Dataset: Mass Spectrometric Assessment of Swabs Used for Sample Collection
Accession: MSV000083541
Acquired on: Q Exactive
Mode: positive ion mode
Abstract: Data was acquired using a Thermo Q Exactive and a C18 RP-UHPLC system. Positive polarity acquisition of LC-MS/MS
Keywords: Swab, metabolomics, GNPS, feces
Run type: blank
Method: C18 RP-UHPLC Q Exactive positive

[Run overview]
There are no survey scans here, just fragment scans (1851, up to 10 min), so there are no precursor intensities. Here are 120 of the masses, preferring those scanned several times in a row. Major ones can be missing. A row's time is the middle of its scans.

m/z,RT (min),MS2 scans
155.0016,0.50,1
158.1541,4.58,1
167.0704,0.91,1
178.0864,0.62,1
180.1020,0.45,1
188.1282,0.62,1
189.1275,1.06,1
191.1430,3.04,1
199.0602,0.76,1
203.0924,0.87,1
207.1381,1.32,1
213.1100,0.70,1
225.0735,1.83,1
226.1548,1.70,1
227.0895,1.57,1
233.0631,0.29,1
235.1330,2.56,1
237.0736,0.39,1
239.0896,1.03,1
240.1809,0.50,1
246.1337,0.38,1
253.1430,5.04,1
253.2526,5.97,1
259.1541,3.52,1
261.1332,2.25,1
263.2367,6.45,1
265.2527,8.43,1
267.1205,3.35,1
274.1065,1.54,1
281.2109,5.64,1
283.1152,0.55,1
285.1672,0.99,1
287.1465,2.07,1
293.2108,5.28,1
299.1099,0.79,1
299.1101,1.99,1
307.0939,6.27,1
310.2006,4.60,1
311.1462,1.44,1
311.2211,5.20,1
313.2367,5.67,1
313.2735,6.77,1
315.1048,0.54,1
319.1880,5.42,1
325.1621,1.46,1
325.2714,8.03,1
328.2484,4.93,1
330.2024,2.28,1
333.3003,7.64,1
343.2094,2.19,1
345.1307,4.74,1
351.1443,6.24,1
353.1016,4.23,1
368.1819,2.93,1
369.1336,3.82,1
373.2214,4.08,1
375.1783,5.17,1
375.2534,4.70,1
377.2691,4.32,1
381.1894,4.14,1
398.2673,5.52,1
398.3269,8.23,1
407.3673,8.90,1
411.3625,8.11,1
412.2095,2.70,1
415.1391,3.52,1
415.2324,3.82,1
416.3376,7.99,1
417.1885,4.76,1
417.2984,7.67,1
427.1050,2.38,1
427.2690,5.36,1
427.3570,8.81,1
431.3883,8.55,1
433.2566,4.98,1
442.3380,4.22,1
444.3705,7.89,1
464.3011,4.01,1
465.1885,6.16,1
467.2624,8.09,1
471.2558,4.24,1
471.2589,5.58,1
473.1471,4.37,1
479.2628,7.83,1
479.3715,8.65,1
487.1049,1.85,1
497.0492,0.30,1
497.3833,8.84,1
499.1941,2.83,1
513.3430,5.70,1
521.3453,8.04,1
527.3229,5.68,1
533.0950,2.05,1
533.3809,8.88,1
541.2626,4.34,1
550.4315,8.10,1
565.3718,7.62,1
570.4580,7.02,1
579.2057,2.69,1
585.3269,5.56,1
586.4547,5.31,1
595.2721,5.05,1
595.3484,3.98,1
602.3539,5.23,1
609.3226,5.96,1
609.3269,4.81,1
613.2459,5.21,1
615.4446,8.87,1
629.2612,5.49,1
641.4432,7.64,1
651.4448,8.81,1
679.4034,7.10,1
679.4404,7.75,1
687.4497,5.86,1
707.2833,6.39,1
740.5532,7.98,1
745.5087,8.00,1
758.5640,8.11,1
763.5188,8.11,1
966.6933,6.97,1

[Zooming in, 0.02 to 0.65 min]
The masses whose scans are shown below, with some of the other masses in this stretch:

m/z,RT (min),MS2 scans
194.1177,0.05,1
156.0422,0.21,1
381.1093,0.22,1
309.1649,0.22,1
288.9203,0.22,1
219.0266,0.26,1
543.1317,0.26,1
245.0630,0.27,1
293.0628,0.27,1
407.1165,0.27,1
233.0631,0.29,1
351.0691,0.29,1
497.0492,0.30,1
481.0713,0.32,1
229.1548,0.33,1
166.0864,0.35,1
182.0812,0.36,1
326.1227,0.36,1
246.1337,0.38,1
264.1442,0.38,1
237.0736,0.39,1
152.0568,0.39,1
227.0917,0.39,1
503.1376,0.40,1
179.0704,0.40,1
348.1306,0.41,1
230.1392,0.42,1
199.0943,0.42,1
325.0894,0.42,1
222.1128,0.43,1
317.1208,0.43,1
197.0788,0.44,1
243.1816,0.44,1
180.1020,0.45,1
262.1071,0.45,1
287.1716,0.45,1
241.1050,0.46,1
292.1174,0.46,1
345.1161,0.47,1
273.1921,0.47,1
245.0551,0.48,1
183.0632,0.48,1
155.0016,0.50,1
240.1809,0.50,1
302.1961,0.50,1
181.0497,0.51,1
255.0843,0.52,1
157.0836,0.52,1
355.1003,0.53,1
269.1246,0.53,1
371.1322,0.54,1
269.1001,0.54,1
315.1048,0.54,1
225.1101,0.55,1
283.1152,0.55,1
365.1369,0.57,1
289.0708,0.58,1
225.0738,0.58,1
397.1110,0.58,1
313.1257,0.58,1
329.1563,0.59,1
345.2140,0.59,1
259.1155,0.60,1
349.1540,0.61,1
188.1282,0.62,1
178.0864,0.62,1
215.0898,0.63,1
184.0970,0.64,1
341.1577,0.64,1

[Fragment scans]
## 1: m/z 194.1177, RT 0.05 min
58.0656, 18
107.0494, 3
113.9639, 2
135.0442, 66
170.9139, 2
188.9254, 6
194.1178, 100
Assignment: [M]+ of C11H16NO2; best candidate, uncertain: (4-carboxyphenyl)methyl-trimethylazanium, C[N+](C)(C)Cc1ccc(C(=O)O)cc1.
Annotated peaks: m/z 58.0656 C3H8N+; m/z 107.0494 C7H7O+; m/z 135.0442 C8H7O2+; m/z 194.1178 C11H16NO2+ (precursor)
Ranked candidates for C11H16NO2 [M]+: (4-carboxyphenyl)methyl-trimethylazanium, C[N+](C)(C)Cc1ccc(C(=O)O)cc1, p=57%; (3-carboxyphenyl)methyl-trimethylazanium, C[N+](C)(C)Cc1cccc(C(=O)O)c1, p=6%; not listed, p=37%

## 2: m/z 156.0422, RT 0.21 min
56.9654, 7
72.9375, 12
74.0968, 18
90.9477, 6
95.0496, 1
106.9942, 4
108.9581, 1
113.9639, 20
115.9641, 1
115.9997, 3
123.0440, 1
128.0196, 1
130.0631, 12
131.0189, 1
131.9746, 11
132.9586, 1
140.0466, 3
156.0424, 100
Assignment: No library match. No confident formula. By mass alone: 95.0496 C6H7O+.

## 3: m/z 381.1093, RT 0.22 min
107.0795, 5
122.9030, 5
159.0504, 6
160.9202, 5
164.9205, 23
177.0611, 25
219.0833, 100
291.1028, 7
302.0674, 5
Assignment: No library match. Formula candidates: C15H22N2NaO6S+ 0.12.

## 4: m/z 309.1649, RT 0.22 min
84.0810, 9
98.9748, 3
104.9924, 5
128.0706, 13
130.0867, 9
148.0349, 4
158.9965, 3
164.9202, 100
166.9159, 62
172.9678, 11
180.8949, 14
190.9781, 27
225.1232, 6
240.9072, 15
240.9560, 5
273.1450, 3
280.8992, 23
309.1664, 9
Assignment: Tentative composition C12H25N2O7+. A better scan would help confirm this. Much of the strong signal is not assigned to this ion.

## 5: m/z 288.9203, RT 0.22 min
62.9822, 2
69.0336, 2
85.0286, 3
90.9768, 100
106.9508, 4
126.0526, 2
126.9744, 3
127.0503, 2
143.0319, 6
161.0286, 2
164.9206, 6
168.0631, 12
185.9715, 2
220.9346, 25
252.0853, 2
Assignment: Reads as inorganic or metal-containing ion.

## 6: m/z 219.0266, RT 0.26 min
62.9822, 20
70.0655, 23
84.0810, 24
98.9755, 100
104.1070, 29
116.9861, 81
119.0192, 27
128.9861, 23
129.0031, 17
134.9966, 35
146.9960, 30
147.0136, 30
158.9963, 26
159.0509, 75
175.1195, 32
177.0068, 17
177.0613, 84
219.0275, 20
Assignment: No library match. No confident formula. By mass alone: 70.0655 C4H8N+.

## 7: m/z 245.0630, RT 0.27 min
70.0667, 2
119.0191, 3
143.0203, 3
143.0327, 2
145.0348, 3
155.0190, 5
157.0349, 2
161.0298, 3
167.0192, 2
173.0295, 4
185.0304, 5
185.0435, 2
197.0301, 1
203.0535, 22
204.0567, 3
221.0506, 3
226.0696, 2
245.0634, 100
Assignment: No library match. No confident formula. Precursor loses C2H2O to 203.0535.

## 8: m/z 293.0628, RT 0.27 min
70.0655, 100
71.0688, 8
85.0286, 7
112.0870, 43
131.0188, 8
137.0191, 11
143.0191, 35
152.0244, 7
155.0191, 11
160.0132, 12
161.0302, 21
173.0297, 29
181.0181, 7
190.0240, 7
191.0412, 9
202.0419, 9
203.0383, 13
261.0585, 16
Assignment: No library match. No confident formula. By mass alone: 112.0870 C5H10N3+, 85.0286 C4H5O2+, 70.0655 C4H8N+.

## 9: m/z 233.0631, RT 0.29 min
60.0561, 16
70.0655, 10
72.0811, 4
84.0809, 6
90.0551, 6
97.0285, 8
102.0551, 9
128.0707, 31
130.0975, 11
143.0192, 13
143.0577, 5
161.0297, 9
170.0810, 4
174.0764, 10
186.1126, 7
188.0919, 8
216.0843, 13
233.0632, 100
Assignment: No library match. No confident formula. By mass alone: 128.0707 C6H10NO2+, 102.0551 C4H8NO2+, 97.0285 C5H5O2+, 90.0551 C3H8NO2+, 70.0655 C4H8N+.

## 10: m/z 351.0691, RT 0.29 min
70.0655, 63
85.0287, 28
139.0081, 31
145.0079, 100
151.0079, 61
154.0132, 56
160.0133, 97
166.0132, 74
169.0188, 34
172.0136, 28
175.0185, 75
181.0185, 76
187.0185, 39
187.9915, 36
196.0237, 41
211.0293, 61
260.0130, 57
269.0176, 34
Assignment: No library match. No confident formula. By mass alone: 154.0132 C6H4NO4+, 85.0287 C4H5O2+, 70.0655 C4H8N+.

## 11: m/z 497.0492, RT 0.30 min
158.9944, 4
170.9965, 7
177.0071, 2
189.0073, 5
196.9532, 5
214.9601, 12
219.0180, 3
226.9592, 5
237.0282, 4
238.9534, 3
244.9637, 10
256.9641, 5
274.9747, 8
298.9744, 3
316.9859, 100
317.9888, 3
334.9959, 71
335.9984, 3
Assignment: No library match. No confident formula. Precursor loses C6H10O5 to 334.9959, C6H12O6 to 316.9859.

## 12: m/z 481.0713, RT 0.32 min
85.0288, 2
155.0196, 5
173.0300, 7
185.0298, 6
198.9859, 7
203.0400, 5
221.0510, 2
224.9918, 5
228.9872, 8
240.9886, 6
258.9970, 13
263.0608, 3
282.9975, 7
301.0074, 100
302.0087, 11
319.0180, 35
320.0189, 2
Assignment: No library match. No confident formula. Precursor loses C6H10O5 to 319.0180, C6H12O6 to 301.0074.

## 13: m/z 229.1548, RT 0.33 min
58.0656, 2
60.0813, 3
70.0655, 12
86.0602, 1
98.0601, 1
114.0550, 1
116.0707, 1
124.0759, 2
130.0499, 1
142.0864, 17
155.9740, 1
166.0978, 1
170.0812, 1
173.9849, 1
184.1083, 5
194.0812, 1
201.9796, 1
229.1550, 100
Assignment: [M]+ of C11H21N2O3; best candidate, uncertain: Tmap, CC(C(=O)N1CCCC1C(=O)[O-])[N+](C)(C)C. Likely class: Carboxylic acids and derivatives.
Annotated peaks: m/z 58.0656 C3H8N+; m/z 60.0813 C3H10N+; m/z 70.0655 C4H8N+; m/z 86.0602 C4H8NO+; m/z 98.0601 C5H8NO+; m/z 114.0550 C5H8NO2+; m/z 116.0707 C5H10NO2+; m/z 124.0759 C7H10NO+; m/z 142.0864 C7H12NO2+; m/z 170.0812 C8H12NO3+; m/z 229.1550 C11H21N2O3+ (precursor)
Ranked candidates for C11H20N2O3 [M]+: Tmap, CC(C(=O)N1CCCC1C(=O)[O-])[N+](C)(C)C, p=68%; not listed, p=32%

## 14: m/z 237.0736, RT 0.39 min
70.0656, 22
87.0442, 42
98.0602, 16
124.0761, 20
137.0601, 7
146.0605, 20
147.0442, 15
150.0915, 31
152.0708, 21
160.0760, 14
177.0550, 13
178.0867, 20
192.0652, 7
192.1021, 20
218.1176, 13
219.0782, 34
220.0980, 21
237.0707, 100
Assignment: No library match. No confident formula. By mass alone: 98.0602 C5H8NO+, 87.0442 C4H7O2+, 70.0656 C4H8N+.

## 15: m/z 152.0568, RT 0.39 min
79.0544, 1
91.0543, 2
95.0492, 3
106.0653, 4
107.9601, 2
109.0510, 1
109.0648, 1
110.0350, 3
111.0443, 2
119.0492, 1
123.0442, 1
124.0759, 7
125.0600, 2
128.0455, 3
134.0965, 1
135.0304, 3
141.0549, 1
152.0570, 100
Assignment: Ion formula C5H6N5O+; adduct and structure open.

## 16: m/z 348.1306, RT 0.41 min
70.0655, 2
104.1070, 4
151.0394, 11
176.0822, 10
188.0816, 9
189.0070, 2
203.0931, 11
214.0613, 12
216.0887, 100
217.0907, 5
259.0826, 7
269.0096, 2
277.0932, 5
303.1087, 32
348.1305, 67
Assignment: Likely Kinetin Riboside, OCC1OC(n2cnc3c(NCc4ccco4)ncnc32)C(O)C1O or a close isomer (C15H17N5O5, [M+H]+).
Annotated peaks: m/z 151.0394 C8H7O3+; m/z 176.0822 C9H10N3O+; m/z 188.0816 C10H10N3O+; m/z 203.0931 C10H11N4O+; m/z 214.0613 C11H8N3O2+; m/z 216.0887 C10H10N5O+; m/z 259.0826 C12H11N4O3+; m/z 277.0932 C12H13N4O4+; m/z 303.1087 C14H15N4O4+; m/z 348.1305 C15H18N5O5+ (precursor)
Ranked candidates for C15H17N5O5 [M+H]+: Kinetin Riboside, OCC1OC(n2cnc3c(NCc4ccco4)ncnc32)C(O)C1O, p=46%; CC#Cc1nc(N)c2c(C(N)=O)cn(C3OC(CO)C(O)C3O)c2n1, p=6%; not listed, p=48%

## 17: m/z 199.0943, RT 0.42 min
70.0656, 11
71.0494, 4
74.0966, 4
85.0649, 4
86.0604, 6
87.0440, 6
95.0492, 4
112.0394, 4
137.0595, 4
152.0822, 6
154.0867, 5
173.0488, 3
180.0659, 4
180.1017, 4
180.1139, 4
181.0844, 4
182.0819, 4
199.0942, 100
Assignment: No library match. No confident formula. Precursor loses H2O to 181.0844. By mass alone: 154.0867 C8H12NO2+, 152.0822 C7H10N3O+, 87.0440 C4H7O2+, 85.0649 C5H9O+, 71.0494 C4H7O+, 70.0656 C4H8N+.

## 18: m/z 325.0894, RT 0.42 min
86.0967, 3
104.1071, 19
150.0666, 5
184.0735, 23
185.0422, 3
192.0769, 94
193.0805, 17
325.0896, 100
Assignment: Tentative composition C13H18NaO8+.

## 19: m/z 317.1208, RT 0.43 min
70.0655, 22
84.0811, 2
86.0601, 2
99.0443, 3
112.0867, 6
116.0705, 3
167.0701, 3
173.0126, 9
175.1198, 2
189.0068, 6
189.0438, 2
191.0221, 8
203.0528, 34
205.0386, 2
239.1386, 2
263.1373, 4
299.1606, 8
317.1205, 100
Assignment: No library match. No confident formula. By mass alone: 116.0705 C5H10NO2+, 112.0867 C5H10N3+, 99.0443 C5H7O2+, 86.0601 C4H8NO+, 84.0811 C5H10N+, 70.0655 C4H8N+.

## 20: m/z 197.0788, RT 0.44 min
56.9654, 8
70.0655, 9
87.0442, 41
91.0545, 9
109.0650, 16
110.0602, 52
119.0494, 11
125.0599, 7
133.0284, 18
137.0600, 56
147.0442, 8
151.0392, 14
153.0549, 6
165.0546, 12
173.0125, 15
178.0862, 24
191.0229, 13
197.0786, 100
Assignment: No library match. No confident formula. By mass alone: 153.0549 C8H9O3+, 125.0599 C7H9O2+, 87.0442 C4H7O2+.

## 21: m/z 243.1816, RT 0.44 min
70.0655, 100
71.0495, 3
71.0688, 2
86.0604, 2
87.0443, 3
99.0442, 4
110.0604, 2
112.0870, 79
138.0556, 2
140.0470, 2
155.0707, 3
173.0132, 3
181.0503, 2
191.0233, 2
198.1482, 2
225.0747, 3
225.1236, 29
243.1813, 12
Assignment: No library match. Formula candidates: C11H23N4O2+ 0.36. By mass alone: 112.0870 C5H10N3+, 70.0655 C4H8N+.

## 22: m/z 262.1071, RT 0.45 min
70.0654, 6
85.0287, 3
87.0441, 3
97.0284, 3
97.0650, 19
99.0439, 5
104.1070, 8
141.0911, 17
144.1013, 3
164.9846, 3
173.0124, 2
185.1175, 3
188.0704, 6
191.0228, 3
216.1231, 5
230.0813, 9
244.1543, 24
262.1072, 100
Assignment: Tentative composition C14H16NO4+.
Annotated peaks: m/z 70.0654 C4H8N+; m/z 85.0287 C4H5O2+; m/z 87.0441 C4H7O2+; m/z 97.0284 C5H5O2+; m/z 97.0650 C6H9O+; m/z 99.0439 C5H7O2+; m/z 141.0911 C8H13O2+; m/z 188.0704 C11H10NO2+; m/z 230.0813 C13H12NO3+; m/z 262.1072 C14H16NO4+ (precursor)

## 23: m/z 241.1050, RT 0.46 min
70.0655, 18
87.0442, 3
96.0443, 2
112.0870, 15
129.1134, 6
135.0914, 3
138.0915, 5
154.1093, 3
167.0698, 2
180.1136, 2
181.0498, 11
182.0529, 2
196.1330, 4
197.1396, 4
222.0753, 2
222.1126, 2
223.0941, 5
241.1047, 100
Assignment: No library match. No confident formula. Precursor loses H2O to 223.0941. By mass alone: 138.0915 C8H12NO+, 135.0914 C8H11N2+, 129.1134 C5H13N4+, 112.0870 C5H10N3+, 96.0443 C5H6NO+, 87.0442 C4H7O2+, 70.0655 C4H8N+.

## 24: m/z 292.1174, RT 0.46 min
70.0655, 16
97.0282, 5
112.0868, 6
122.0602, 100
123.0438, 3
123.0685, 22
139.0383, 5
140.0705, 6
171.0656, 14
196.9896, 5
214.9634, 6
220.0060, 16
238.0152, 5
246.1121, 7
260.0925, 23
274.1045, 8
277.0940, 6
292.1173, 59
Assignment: Ion formula C15H18NO5+; adduct and structure open. A better scan would help confirm this.
Annotated peaks: m/z 70.0655 C4H8N+; m/z 97.0282 C5H5O2+; m/z 122.0602 C7H8NO+; m/z 123.0685 C7H9NO+•; m/z 139.0383 C7H7O3+; m/z 140.0705 C7H10NO2+; m/z 171.0656 C8H11O4+; m/z 246.1121 C14H16NO3+; m/z 260.0925 C14H14NO4+; m/z 292.1173 C15H18NO5+ (precursor)

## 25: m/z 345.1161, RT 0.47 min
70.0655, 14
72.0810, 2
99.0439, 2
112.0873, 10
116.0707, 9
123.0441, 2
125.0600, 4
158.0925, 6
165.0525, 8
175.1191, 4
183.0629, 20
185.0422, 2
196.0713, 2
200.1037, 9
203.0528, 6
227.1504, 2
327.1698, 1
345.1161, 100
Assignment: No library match. No confident formula. Precursor loses C6H10O5 to 183.0629, C6H12O6 to 165.0525. By mass alone: 158.0925 C6H12N3O2+, 125.0600 C7H9O2+, 123.0441 C7H7O2+, 116.0707 C5H10NO2+, 112.0873 C5H10N3+, 72.0810 C4H10N+, 70.0655 C4H8N+.

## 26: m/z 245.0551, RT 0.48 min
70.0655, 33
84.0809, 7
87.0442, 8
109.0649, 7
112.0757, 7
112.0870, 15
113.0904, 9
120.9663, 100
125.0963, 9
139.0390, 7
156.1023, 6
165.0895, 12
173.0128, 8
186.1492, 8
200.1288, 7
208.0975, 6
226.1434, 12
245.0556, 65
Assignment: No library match. No confident formula. Precursor loses HPO3 to 165.0895. By mass alone: 139.0390 C7H7O3+, 112.0870 C5H10N3+, 109.0649 C7H9O+, 87.0442 C4H7O2+, 70.0655 C4H8N+.

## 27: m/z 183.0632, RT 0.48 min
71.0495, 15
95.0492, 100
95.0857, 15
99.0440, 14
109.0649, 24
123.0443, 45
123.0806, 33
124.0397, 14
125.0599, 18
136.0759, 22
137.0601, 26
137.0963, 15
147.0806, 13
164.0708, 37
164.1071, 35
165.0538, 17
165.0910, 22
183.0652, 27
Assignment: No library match. No confident formula. Precursor loses H2O to 165.0538. By mass alone: 124.0397 C6H6NO2+, 99.0440 C5H7O2+, 71.0495 C4H7O+.

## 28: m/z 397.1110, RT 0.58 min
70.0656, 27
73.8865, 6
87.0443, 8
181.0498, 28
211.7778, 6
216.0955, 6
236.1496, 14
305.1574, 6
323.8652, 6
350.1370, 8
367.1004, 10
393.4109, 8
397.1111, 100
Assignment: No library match. No confident formula. Precursor loses CH2O to 367.1004. By mass alone: 87.0443 C4H7O2+, 70.0656 C4H8N+.

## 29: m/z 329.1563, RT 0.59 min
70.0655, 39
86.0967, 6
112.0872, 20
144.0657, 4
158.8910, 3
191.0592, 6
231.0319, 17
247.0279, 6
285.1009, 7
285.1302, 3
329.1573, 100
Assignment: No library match. No confident formula. By mass alone: 112.0872 C5H10N3+, 86.0967 C5H12N+, 70.0655 C4H8N+.

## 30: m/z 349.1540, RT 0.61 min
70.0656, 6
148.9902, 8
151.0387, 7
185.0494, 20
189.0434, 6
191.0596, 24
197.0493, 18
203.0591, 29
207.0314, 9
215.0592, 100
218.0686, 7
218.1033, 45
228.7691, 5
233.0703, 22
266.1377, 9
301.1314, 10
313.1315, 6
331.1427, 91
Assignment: Reads as metal adduct ion.

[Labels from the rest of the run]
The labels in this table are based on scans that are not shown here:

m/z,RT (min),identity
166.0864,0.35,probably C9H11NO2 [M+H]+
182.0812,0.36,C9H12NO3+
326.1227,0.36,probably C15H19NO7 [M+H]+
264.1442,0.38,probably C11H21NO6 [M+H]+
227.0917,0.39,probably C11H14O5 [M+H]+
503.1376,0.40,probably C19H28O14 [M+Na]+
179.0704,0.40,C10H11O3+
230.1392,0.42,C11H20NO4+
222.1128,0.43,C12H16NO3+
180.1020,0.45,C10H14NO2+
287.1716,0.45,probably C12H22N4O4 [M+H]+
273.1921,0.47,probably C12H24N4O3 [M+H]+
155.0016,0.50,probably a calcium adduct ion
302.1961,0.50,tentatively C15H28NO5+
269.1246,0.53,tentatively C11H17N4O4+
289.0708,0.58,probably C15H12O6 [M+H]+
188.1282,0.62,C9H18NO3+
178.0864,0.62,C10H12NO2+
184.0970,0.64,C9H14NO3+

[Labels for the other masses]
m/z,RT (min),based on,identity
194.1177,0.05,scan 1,"tentatively (4-carboxyphenyl)methyl-trimethylazanium, C11H16NO2 [M]+, usually a lab contaminant"
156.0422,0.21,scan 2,not assigned
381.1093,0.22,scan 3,not assigned
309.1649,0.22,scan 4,tentatively C12H25N2O7+ (the spectrum may be mixed)
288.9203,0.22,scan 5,probably an inorganic or metal-containing ion
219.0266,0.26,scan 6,not assigned
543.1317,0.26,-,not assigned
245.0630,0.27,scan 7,not assigned
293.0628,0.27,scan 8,not assigned
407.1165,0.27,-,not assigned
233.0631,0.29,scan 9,not assigned
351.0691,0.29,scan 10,not assigned
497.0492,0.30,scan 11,not assigned
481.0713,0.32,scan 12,not assigned
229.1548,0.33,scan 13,"tentatively Tmap, C11H21N2O3 [M]+"
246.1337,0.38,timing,probably [M+H-H2O]+ of the molecule that gives 264.1442 (C11H21NO6)
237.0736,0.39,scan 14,not assigned
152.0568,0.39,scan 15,probably C5H6N5O+
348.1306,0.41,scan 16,"likely Kinetin Riboside or an isomer, C15H17N5O5 [M+H]+"
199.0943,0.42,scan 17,not assigned
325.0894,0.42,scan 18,tentatively C13H18NaO8+
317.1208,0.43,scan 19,not assigned
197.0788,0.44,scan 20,not assigned
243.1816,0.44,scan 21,not assigned
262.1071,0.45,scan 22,tentatively C14H16NO4+
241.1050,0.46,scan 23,not assigned
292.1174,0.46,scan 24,probably C15H18NO5+
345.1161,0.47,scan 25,not assigned
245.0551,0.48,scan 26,not assigned
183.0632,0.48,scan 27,not assigned
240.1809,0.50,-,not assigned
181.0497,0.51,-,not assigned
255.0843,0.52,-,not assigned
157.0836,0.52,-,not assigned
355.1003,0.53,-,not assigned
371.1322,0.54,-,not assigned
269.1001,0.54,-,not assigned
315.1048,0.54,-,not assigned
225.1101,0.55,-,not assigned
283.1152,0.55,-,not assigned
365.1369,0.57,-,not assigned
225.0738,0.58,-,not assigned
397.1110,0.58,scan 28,not assigned
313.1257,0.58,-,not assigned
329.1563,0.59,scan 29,not assigned
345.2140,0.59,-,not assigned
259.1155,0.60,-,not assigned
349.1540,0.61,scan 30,probably a metal adduct ion
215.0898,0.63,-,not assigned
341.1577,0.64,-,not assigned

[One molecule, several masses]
- At 0.38 min, 2 masses probably come from one molecule, C11H21NO6: 264.1442 [M+H]+ and 246.1337 [M+H-H2O]+.